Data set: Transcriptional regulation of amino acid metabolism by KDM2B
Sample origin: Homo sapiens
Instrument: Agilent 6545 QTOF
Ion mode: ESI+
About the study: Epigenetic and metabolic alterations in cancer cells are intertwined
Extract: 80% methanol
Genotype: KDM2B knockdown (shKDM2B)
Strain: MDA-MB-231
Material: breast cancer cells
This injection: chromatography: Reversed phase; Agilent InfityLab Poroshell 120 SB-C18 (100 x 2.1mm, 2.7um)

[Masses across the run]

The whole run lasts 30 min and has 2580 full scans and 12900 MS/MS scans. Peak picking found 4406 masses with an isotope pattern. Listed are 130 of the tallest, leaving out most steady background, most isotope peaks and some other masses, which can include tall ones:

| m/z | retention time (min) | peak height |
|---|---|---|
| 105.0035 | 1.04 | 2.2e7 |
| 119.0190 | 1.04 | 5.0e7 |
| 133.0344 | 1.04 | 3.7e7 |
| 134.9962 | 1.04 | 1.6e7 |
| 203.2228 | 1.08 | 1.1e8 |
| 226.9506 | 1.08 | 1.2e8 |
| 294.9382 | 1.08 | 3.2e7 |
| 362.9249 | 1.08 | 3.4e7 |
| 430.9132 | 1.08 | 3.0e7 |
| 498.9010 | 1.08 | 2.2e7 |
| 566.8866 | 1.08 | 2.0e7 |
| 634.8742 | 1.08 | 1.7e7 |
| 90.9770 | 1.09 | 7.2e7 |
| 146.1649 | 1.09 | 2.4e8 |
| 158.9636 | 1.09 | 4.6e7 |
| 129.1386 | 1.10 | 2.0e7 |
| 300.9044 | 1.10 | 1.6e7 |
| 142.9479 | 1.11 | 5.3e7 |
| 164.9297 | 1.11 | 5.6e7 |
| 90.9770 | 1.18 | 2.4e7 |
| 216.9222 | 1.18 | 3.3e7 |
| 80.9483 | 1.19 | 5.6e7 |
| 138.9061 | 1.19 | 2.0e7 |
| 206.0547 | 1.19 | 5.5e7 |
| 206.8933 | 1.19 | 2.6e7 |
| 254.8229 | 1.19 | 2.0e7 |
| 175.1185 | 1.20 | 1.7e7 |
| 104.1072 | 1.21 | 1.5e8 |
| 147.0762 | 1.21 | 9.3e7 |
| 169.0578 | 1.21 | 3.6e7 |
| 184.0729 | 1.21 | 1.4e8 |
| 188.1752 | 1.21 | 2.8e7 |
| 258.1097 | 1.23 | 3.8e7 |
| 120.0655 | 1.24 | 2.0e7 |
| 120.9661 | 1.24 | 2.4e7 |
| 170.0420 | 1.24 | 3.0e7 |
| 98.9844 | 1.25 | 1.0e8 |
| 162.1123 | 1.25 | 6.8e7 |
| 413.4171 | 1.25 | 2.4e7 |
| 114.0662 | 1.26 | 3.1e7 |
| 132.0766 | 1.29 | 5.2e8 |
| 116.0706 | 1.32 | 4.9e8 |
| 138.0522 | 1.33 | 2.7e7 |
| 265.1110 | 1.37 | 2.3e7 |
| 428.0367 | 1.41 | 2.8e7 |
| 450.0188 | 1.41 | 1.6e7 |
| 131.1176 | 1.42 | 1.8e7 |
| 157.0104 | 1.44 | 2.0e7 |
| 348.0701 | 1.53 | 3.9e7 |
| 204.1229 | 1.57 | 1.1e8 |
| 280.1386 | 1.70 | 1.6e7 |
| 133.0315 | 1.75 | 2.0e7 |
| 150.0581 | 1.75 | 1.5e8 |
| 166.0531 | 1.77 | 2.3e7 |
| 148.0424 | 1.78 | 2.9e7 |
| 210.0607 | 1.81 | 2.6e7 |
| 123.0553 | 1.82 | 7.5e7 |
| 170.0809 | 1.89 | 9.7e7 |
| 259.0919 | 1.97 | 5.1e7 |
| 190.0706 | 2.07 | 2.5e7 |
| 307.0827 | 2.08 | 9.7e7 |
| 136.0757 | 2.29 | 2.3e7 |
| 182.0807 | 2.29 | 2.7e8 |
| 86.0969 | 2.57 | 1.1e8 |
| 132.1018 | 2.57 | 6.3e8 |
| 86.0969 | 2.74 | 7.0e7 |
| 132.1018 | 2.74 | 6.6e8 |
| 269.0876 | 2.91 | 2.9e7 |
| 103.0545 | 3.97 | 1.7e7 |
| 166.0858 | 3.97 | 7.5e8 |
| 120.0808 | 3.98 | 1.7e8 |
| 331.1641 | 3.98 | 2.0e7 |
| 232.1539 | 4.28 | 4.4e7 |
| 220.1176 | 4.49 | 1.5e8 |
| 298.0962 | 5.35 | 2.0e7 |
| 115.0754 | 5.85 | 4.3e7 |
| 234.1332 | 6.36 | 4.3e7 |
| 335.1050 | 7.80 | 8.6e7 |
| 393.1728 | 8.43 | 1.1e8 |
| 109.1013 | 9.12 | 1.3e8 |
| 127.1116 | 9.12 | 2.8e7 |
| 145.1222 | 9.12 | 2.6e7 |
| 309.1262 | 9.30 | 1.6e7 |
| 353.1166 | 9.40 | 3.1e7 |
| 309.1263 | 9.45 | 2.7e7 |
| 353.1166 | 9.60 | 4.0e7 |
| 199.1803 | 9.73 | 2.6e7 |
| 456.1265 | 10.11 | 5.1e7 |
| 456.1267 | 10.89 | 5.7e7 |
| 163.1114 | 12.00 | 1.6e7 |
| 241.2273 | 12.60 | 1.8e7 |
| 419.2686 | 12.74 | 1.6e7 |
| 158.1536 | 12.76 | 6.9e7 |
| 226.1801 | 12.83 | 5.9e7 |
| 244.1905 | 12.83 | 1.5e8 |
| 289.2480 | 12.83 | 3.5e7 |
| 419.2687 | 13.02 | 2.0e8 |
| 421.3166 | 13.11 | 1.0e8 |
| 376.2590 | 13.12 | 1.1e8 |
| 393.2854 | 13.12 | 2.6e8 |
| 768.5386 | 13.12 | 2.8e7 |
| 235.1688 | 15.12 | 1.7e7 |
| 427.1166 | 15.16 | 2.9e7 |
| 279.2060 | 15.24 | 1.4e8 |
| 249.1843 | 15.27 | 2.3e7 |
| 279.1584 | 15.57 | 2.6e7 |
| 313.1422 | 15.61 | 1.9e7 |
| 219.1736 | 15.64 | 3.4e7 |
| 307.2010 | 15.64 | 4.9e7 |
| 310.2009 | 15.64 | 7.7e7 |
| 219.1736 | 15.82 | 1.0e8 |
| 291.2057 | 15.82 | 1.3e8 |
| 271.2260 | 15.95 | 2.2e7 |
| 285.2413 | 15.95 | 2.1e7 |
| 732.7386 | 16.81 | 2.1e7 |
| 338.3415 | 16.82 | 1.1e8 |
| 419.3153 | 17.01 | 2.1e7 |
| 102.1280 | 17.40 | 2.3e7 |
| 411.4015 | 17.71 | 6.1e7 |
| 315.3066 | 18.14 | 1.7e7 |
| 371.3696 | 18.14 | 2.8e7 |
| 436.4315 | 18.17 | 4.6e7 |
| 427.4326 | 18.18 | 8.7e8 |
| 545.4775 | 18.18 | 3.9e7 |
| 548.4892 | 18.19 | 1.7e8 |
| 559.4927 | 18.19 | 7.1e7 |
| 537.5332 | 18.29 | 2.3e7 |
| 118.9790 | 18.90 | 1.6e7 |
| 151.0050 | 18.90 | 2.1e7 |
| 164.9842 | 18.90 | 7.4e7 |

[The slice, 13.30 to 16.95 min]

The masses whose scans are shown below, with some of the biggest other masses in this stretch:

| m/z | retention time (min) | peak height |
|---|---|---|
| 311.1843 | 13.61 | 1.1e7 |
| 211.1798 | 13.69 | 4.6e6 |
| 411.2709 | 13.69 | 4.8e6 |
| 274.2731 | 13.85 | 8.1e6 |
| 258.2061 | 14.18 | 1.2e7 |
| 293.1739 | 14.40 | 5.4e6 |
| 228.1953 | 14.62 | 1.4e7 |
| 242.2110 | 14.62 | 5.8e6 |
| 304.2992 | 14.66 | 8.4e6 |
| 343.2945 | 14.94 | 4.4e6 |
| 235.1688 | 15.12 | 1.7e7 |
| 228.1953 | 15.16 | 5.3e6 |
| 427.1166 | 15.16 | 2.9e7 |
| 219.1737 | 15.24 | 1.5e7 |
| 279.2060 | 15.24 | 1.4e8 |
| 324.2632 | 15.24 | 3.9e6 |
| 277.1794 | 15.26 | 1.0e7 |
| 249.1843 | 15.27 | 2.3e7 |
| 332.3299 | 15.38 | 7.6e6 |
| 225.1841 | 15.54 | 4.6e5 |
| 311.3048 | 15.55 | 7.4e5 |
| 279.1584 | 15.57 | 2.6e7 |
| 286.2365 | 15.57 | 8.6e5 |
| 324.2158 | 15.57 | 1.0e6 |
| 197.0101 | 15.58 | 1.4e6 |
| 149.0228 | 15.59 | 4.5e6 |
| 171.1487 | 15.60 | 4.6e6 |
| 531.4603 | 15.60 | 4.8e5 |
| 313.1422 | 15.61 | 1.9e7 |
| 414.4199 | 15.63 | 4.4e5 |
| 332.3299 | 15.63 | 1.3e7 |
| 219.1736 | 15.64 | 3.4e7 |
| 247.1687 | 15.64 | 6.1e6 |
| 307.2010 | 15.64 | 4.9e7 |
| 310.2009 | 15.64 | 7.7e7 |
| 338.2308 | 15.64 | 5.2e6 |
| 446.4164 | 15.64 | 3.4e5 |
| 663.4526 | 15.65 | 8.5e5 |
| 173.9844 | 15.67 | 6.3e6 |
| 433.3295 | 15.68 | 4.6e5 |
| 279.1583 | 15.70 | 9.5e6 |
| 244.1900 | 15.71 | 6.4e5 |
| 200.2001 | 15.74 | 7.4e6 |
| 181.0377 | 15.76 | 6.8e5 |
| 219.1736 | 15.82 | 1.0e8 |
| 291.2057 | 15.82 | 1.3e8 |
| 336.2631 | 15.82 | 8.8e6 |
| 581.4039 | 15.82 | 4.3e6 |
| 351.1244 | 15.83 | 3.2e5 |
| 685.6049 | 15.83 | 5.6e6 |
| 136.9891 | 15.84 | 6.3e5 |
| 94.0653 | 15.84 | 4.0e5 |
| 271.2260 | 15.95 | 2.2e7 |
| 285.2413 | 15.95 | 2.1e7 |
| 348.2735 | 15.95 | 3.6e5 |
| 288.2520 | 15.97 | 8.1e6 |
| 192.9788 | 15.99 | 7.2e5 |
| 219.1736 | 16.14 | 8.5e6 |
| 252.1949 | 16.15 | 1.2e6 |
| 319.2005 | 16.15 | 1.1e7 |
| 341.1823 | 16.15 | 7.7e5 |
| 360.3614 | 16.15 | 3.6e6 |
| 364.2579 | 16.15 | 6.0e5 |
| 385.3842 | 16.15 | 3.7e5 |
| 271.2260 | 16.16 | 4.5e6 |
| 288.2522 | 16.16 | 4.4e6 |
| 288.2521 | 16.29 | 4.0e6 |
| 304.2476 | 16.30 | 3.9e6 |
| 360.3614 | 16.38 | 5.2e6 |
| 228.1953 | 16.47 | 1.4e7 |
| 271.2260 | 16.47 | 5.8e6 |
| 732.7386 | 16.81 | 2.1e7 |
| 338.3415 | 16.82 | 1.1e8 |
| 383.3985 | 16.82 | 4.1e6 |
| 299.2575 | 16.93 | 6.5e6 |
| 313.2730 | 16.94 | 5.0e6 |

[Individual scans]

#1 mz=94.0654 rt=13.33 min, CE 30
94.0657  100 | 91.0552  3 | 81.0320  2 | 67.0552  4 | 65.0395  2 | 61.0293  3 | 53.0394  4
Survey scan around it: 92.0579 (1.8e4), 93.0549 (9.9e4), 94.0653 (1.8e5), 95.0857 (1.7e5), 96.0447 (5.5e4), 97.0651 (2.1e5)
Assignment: Tentative composition C6H8N+.
Fragment ions: m/z 94.0657 precursor; m/z 67.0552 C5H7+ (loss of HCN); m/z 65.0395 C5H5+ (loss of CH3N); m/z 53.0394 C4H5+ (loss of C2H3N)

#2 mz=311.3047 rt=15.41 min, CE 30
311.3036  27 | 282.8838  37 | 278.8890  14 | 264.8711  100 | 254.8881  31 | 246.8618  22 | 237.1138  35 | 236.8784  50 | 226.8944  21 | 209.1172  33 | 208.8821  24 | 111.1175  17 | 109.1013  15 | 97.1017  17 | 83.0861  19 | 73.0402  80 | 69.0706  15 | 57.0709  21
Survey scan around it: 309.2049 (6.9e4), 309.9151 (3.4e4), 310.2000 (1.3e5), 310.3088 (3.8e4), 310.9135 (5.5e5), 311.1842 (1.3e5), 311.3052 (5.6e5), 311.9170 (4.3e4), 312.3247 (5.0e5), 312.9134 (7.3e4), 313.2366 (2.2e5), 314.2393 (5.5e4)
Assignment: Tentative composition C19H39N2O+. This spectrum alone may not be enough to confirm it. Some main peaks are unassigned, so the spectrum may be mixed. The spectrum may be mixed.

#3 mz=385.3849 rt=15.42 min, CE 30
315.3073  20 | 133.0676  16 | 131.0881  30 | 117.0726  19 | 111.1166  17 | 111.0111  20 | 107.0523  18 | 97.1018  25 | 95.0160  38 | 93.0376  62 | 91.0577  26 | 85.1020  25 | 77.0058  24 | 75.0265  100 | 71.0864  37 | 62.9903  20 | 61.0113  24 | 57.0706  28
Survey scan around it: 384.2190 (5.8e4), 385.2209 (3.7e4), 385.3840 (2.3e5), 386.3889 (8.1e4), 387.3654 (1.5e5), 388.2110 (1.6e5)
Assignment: By mass alone: 97.1018 C7H13+, 85.1020 C6H13+, 57.0706 C4H9+. No formula scored well. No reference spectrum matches.

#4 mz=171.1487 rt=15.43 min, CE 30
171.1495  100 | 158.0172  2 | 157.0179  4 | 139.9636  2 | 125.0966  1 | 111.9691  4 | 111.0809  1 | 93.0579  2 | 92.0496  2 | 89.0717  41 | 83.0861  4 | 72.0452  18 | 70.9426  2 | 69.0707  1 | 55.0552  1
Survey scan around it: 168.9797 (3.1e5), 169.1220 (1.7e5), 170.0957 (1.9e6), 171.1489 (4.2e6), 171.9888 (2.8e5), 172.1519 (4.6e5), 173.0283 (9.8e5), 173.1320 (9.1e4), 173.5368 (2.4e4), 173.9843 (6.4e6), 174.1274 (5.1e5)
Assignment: Tentatively 3-Cyclohexyl-1,1-dimethylurea, CN(C)C(=O)NC1CCCCC1 (C9H18N2O, [M+H]+).
Candidates for C9H18N2O [M+H]+, with the chance of each: 3-Cyclohexyl-1,1-dimethylurea, CN(C)C(=O)NC1CCCCC1, p=0.64; none of these, p=0.36
Fragment ions: m/z 171.1495 precursor; m/z 89.0717 C3H9N2O+ (loss of C6H10); m/z 83.0861 C6H11+ (loss of C3H8N2O); m/z 72.0452 C3H6NO+ (loss of C6H13N)

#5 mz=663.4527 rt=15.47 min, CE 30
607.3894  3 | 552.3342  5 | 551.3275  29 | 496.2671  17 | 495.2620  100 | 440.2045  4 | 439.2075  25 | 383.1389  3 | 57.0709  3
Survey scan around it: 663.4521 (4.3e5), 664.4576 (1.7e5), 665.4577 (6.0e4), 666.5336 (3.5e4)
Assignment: Tentative composition C42H64O4P+. This spectrum alone may not be enough to confirm it.

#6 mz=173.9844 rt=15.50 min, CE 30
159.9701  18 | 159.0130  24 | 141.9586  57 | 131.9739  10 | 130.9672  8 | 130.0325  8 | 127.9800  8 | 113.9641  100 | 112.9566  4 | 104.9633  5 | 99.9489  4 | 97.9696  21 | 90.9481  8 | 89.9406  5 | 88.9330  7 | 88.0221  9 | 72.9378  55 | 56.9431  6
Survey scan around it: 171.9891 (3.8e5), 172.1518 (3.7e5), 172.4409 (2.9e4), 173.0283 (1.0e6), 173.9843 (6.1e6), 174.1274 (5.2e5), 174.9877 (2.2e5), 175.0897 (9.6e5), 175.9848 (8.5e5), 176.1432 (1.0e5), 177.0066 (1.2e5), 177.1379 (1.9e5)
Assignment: Likely inorganic or metal-containing ion.

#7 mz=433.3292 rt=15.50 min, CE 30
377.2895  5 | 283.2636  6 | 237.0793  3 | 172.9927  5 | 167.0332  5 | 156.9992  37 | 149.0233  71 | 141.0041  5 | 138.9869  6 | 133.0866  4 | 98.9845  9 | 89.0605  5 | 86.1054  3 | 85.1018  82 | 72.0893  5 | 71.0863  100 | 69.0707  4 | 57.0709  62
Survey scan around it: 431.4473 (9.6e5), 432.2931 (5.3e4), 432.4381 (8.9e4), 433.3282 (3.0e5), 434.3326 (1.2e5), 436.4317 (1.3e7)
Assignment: Tentative composition C27H45O4+. Class: Benzene and substituted derivatives.
Fragment ions: m/z 283.2636 C18H35O2+; m/z 149.0233 C8H5O3+; m/z 85.1018 C6H13+; m/z 71.0863 C5H11+; m/z 69.0707 C5H9+; m/z 57.0709 C4H9+

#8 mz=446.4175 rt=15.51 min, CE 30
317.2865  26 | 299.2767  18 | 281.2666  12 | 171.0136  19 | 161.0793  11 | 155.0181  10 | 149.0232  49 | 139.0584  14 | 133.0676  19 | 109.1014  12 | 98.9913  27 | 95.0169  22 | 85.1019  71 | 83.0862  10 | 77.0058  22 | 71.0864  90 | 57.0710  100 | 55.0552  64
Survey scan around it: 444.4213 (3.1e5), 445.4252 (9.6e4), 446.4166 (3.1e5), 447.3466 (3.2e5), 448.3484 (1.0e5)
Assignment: By mass alone: 109.1014 C8H13+, 85.1019 C6H13+, 83.0862 C6H11+, 71.0864 C5H11+. No formula scored well. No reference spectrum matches.

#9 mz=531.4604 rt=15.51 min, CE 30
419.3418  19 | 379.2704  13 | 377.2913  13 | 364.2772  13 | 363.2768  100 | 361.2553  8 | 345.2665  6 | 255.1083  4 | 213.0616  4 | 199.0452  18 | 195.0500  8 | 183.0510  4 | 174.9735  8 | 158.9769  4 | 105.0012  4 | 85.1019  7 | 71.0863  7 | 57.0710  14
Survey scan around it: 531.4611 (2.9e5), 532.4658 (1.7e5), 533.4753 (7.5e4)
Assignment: By mass alone: 85.1019 C6H13+, 71.0863 C5H11+. No formula scored well. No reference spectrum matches.

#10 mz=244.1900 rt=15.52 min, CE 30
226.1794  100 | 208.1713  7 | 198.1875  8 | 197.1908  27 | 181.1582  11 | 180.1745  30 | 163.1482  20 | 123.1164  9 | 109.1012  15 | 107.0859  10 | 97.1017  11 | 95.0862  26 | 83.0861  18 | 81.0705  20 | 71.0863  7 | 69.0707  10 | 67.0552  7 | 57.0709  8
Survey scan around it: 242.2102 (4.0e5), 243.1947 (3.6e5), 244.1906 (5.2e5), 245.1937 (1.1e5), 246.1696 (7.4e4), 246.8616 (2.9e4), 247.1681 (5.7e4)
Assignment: C13H26NO3+; most likely C13H25NO3 as [M+H]+. No structure assigned.
Candidates for C13H25NO3 [M+H]+, with the chance of each: 13-amino-13-oxotridecanoic acid, NC(=O)CCCCCCCCCCCC(=O)O (in silico), p=0.21; none of these, p=0.79
Fragment ions: m/z 180.1745 C12H22N+ (loss of CH2O2 + H2O); m/z 163.1482 C12H19+; m/z 123.1164 C9H15+; m/z 109.1012 C8H13+; m/z 107.0859 C8H11+; m/z 97.1017 C7H13+; m/z 95.0862 C7H11+; m/z 83.0861 C6H11+; m/z 81.0705 C6H9+; m/z 71.0863 C5H11+; m/z 69.0707 C5H9+; m/z 67.0552 C5H7+; m/z 57.0709 C4H9+

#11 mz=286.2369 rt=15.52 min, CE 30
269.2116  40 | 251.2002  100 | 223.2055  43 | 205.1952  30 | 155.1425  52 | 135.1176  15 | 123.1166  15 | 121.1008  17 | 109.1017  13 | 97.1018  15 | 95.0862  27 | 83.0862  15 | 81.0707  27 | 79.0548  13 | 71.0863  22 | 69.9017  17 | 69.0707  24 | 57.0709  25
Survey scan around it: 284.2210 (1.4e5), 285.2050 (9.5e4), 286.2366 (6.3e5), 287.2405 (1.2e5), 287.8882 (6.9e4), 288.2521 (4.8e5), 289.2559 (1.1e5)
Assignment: C16H32NO3+; most likely C16H28O3 as [M+NH4]+. No structure assigned.
Fragment ions: m/z 269.2116 C16H29O3+ (loss of NH3); m/z 223.2055 C15H27O+ (loss of CH5NO2); m/z 205.1952 C15H25+; m/z 135.1176 C10H15+; m/z 123.1166 C9H15+; m/z 121.1008 C9H13+; m/z 109.1017 C8H13+; m/z 97.1018 C7H13+; m/z 95.0862 C7H11+; m/z 83.0862 C6H11+; m/z 81.0707 C6H9+; m/z 79.0548 C6H7+; m/z 71.0863 C5H11+; m/z 69.0707 C5H9+; m/z 57.0709 C4H9+

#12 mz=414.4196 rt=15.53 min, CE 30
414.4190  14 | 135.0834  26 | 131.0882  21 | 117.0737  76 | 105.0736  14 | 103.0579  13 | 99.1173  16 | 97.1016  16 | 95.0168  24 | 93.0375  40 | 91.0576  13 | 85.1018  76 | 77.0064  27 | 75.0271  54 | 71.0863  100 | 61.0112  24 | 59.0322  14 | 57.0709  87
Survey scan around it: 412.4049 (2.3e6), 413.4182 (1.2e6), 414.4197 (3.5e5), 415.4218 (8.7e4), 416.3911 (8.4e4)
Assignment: By mass alone: 99.1173 C7H15+, 97.1016 C7H13+, 85.1018 C6H13+, 71.0863 C5H11+. No formula scored well. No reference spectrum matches.

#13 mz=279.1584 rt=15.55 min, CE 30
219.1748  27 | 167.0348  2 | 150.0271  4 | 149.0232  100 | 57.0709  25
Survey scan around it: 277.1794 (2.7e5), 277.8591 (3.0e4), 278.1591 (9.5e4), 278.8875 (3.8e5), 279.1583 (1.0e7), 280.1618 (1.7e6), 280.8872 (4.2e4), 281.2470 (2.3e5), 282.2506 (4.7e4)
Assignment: [M+H]+ of C16H22O4; a weak lead is Dibutyl phthalate, CCCCOC(=O)c1ccccc1C(=O)OCCCC or something close to it.
Fragment ions: m/z 149.0232 C8H5O3+; m/z 57.0709 C4H9+

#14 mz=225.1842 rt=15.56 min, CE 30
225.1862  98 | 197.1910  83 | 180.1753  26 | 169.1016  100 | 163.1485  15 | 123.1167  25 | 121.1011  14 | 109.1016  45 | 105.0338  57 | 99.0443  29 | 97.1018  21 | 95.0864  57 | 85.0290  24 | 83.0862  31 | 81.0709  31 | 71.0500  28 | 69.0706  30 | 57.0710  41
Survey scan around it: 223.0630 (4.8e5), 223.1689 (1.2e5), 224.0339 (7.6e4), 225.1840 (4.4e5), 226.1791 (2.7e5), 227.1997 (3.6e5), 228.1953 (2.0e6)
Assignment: Tentative composition C14H25O2+.
Fragment ions: m/z 225.1862 precursor; m/z 197.1910 C13H25O+ (loss of CO); m/z 163.1485 C12H19+ (loss of C2H6O2); m/z 123.1167 C9H15+; m/z 121.1011 C9H13+; m/z 109.1016 C8H13+; m/z 99.0443 C5H7O2+; m/z 97.1018 C7H13+; m/z 95.0864 C7H11+; m/z 85.0290 C4H5O2+; m/z 83.0862 C6H11+; m/z 81.0709 C6H9+; m/z 71.0500 C4H7O+; m/z 69.0706 C5H9+; m/z 57.0710 C4H9+

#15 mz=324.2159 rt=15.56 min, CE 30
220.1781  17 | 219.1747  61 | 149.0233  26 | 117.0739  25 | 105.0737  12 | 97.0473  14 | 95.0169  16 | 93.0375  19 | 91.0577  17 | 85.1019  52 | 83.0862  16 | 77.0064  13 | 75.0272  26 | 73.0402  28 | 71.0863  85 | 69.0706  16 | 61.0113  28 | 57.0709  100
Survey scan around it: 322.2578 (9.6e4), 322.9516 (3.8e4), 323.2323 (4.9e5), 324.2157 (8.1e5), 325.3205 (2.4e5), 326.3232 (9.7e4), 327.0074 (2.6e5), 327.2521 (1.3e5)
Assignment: Tentative composition C18H30NO4+.
Fragment ions: m/z 219.1747 C15H23O+; m/z 149.0233 C8H5O3+; m/z 85.1019 C6H13+; m/z 83.0862 C6H11+; m/z 71.0863 C5H11+; m/z 69.0706 C5H9+; m/z 57.0709 C4H9+

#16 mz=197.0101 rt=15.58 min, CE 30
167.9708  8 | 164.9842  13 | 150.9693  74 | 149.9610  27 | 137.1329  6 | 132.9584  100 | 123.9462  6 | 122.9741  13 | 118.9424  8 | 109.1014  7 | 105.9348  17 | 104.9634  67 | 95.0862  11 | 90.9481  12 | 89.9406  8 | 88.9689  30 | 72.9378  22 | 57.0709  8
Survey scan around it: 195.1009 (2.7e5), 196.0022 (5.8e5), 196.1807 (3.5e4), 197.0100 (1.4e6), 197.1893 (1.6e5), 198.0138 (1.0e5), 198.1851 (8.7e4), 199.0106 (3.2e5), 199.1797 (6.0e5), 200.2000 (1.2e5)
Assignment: Likely inorganic or metal-containing ion.

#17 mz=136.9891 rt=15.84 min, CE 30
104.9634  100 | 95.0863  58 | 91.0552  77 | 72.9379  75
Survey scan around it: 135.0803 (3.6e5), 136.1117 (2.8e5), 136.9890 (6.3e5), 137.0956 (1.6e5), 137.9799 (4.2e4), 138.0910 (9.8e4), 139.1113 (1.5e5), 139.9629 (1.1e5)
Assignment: Likely inorganic or metal-containing ion.

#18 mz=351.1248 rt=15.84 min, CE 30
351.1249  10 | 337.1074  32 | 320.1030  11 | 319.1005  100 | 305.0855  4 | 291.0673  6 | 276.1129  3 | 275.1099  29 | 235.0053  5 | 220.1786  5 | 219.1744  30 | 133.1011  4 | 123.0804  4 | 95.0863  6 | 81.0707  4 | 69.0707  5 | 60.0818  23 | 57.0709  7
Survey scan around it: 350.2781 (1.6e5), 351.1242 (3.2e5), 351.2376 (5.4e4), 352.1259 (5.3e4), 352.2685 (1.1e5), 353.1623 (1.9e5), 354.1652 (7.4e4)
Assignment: Mass differences fit CH4O to 319.1005. By mass alone: 95.0863 C7H11+, 69.0707 C5H9+. No formula scored well. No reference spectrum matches.

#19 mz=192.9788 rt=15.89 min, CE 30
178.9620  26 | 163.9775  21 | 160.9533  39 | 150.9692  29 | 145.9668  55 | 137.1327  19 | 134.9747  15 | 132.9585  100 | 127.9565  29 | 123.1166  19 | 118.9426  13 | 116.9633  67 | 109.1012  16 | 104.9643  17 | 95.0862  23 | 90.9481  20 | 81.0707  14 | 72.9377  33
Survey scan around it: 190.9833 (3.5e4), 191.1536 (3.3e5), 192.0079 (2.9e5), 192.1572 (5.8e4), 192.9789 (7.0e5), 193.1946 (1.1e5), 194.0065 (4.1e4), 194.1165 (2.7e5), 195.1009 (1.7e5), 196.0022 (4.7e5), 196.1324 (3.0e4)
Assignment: Likely inorganic or metal-containing ion.

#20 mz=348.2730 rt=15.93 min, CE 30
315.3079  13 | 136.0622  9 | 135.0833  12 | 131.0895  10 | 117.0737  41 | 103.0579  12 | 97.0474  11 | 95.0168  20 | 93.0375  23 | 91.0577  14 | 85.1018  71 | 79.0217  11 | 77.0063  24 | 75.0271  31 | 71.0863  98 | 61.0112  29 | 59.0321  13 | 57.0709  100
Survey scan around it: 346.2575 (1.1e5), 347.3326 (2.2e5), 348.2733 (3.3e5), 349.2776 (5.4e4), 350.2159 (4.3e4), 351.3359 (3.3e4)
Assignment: By mass alone: 136.0622 C5H6N5+, 85.1018 C6H13+, 71.0863 C5H11+. No formula scored well. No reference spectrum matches.

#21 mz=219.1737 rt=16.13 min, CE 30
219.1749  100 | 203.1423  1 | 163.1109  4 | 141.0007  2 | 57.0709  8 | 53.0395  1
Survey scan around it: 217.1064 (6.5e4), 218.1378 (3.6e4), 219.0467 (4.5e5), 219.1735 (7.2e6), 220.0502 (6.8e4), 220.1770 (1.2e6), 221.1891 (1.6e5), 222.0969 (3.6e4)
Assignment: C15H23O+; most likely C15H22O as [M+H]+. No structure assigned. A better scan would help confirm this.
Candidates, with the chance of each: 3,5-Di-tert-butylbenzaldehyde, CC(C)(C)c1cc(C=O)cc(C(C)(C)C)c1 as [M+H]+, p=0.31; 3,5-Di-tert-butyl-4-hydroxybenzyl alcohol, CC(C)(C)c1cc(CO)cc(C(C)(C)C)c1O as [M+H-H2O]+, p=0.07; none of these, p=0.62
Fragment ions: m/z 219.1749 precursor; m/z 57.0709 C4H9+; m/z 53.0395 C4H5+

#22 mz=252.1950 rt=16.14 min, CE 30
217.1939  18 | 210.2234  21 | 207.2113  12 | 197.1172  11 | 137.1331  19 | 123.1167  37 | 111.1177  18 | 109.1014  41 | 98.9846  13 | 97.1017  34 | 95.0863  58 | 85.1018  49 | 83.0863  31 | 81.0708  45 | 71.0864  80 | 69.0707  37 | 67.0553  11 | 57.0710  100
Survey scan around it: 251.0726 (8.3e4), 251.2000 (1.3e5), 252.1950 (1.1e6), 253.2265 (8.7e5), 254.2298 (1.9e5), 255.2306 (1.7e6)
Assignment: C15H26NO2+; most likely C15H22O2 as [M+NH4]+. No structure assigned.
Fragment ions: m/z 137.1331 C10H17+; m/z 123.1167 C9H15+; m/z 111.1177 C8H15+; m/z 109.1014 C8H13+; m/z 97.1017 C7H13+; m/z 95.0863 C7H11+; m/z 85.1018 C6H13+; m/z 83.0863 C6H11+; m/z 81.0708 C6H9+; m/z 71.0864 C5H11+; m/z 69.0707 C5H9+; m/z 67.0553 C5H7+; m/z 57.0710 C4H9+

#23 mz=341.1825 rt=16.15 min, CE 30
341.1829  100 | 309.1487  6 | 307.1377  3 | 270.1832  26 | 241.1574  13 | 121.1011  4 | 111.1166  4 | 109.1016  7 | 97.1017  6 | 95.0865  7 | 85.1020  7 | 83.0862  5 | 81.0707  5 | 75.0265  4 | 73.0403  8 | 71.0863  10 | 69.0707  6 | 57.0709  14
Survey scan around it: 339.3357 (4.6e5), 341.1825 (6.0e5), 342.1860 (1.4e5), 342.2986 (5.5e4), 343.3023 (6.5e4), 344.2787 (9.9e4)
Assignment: By mass alone: 121.1011 C9H13+, 109.1016 C8H13+, 97.1017 C7H13+, 85.1020 C6H13+, 83.0862 C6H11+, 81.0707 C6H9+, 73.0403 C2H5N2O+, 71.0863 C5H11+, 69.0707 C5H9+. No formula scored well. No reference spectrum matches.

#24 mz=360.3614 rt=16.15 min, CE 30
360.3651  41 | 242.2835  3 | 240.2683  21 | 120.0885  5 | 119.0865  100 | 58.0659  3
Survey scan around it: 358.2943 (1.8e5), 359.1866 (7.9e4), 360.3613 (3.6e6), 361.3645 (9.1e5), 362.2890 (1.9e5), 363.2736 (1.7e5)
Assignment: [M]+ of C25H46N; a weak lead is (4-ethylphenyl)methyl-dimethyl-tetradecylazanium, CCCCCCCCCCCCCC[N+](C)(C)Cc1ccc(CC)cc1 or something close to it. Class: Benzene and substituted derivatives.
Fragment ions: m/z 360.3651 precursor; m/z 119.0865 C9H11+

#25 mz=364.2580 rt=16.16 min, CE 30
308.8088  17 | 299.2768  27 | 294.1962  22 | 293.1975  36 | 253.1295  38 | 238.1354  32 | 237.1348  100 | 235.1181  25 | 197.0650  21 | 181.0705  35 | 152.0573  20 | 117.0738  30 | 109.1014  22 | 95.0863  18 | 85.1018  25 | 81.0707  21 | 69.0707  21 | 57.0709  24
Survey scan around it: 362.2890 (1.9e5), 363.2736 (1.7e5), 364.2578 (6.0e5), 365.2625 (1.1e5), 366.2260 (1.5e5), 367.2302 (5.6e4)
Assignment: By mass alone: 109.1014 C8H13+, 95.0863 C7H11+, 85.1018 C6H13+, 81.0707 C6H9+, 69.0707 C5H9+. No formula scored well. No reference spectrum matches.

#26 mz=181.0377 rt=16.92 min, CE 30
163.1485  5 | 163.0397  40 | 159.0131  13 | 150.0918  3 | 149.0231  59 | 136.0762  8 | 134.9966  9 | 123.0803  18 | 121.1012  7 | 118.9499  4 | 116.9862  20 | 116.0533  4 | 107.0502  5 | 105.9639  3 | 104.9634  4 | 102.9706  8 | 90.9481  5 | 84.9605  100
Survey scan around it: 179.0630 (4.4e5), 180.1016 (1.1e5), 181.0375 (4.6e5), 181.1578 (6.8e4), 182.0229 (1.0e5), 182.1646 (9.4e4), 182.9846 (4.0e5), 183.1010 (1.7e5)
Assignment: Likely metal adduct ion.

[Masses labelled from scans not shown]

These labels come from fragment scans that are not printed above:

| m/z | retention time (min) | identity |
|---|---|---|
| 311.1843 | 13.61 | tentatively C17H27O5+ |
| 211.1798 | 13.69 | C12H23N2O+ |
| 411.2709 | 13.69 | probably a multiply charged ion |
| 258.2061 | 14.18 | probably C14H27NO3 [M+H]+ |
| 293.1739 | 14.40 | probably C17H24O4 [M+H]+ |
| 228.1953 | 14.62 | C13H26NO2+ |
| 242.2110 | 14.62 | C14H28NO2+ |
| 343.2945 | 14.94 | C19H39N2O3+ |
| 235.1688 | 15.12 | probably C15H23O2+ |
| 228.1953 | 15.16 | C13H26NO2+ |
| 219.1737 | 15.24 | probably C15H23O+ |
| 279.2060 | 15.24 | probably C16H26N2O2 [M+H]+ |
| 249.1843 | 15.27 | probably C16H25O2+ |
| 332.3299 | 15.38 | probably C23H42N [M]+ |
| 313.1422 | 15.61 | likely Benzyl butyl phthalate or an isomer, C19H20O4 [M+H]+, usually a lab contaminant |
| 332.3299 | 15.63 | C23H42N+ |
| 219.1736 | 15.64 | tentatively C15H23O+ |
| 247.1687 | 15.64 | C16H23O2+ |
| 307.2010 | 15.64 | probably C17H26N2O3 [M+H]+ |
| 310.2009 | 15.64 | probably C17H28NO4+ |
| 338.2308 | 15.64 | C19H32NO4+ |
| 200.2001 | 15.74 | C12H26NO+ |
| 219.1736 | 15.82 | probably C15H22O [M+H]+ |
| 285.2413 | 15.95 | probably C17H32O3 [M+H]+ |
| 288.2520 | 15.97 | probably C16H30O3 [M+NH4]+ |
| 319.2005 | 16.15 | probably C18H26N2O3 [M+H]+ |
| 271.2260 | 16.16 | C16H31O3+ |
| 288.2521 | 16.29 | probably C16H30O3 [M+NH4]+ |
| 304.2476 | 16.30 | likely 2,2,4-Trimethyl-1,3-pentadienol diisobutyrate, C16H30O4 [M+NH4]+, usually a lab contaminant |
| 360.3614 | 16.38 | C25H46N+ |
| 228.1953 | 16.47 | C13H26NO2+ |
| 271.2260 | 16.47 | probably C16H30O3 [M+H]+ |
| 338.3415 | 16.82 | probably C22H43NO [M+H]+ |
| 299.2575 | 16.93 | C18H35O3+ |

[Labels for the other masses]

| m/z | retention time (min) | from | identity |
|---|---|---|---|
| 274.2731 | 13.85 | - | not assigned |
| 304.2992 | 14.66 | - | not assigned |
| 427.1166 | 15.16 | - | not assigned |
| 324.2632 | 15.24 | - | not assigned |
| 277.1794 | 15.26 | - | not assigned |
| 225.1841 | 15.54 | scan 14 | tentatively C14H25O2+ |
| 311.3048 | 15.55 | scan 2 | tentatively C19H39N2O+ (the spectrum may be mixed) |
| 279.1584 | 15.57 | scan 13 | tentatively Dibutyl phthalate or an isomer, C16H22O4 [M+H]+, usually a lab contaminant |
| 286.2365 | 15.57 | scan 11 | probably C16H28O3 [M+NH4]+ |
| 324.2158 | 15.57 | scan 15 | tentatively C18H30NO4+ |
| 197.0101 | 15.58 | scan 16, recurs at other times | probably an inorganic or metal-containing ion (perhaps background, or a peak's tail) |
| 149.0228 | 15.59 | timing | probably an in-source fragment of the molecule that gives 279.1584 (tentatively Dibutyl phthalate or an isomer), usually a lab contaminant |
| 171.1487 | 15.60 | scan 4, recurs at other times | tentatively 3-Cyclohexyl-1,1-dimethylurea, C9H18N2O [M+H]+ (perhaps background, or a peak's tail) |
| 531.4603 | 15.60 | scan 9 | not assigned |
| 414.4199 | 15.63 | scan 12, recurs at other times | not assigned (perhaps background, or a peak's tail) |
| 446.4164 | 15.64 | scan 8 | not assigned |
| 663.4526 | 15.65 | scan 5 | tentatively C42H64O4P+ |
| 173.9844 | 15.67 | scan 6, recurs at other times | probably an inorganic or metal-containing ion (perhaps background, or a peak's tail) |
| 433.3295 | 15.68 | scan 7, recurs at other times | tentatively C27H45O4+ (perhaps background, or a peak's tail) |
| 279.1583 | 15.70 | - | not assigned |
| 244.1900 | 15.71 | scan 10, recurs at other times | probably C13H25NO3 [M+H]+ (perhaps background, or a peak's tail) |
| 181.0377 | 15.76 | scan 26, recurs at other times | probably a metal adduct ion (perhaps background, or a peak's tail) |
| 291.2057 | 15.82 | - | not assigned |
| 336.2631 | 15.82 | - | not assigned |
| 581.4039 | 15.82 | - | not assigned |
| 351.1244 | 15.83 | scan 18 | not assigned |
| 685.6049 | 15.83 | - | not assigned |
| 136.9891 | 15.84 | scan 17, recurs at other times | probably an inorganic or metal-containing ion (perhaps background, or a peak's tail) |
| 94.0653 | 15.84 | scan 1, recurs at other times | tentatively C6H8N+ (perhaps background, or a peak's tail) |
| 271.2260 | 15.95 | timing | probably [M+H]+ of the molecule that gives 288.2520 (C16H30O3) |
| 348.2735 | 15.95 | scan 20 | not assigned |
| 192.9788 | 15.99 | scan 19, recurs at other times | probably an inorganic or metal-containing ion (perhaps background, or a peak's tail) |
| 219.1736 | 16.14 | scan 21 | probably C15H22O [M+H]+ |
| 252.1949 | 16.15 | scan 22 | probably C15H22O2 [M+NH4]+ |
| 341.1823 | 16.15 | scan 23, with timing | probably [M+Na]+ of the molecule that gives 319.2005 (C18H26N2O3) |
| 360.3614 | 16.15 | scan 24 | tentatively (4-ethylphenyl)methyl-dimethyl-tetradecylazanium or an isomer, C25H46N [M]+, usually a lab contaminant |
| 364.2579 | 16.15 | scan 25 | not assigned |
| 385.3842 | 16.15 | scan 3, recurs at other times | not assigned (perhaps background, or a peak's tail) |
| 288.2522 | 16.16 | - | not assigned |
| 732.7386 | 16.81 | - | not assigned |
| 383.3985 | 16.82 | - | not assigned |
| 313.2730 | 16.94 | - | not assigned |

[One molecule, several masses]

- At 15.57 min, 2 masses probably come from one molecule, tentatively Dibutyl phthalate or an isomer (C16H22O4), usually a lab contaminant: 279.1584 [M+H]+ and 149.0228 fragment.
- At 15.97 min, 2 masses probably come from one molecule, C16H30O3: 288.2520 [M+NH4]+ and 271.2260 [M+H]+.
- At 16.15 min, 2 masses probably come from one molecule, C18H26N2O3: 319.2005 [M+H]+ and 341.1823 [M+Na]+.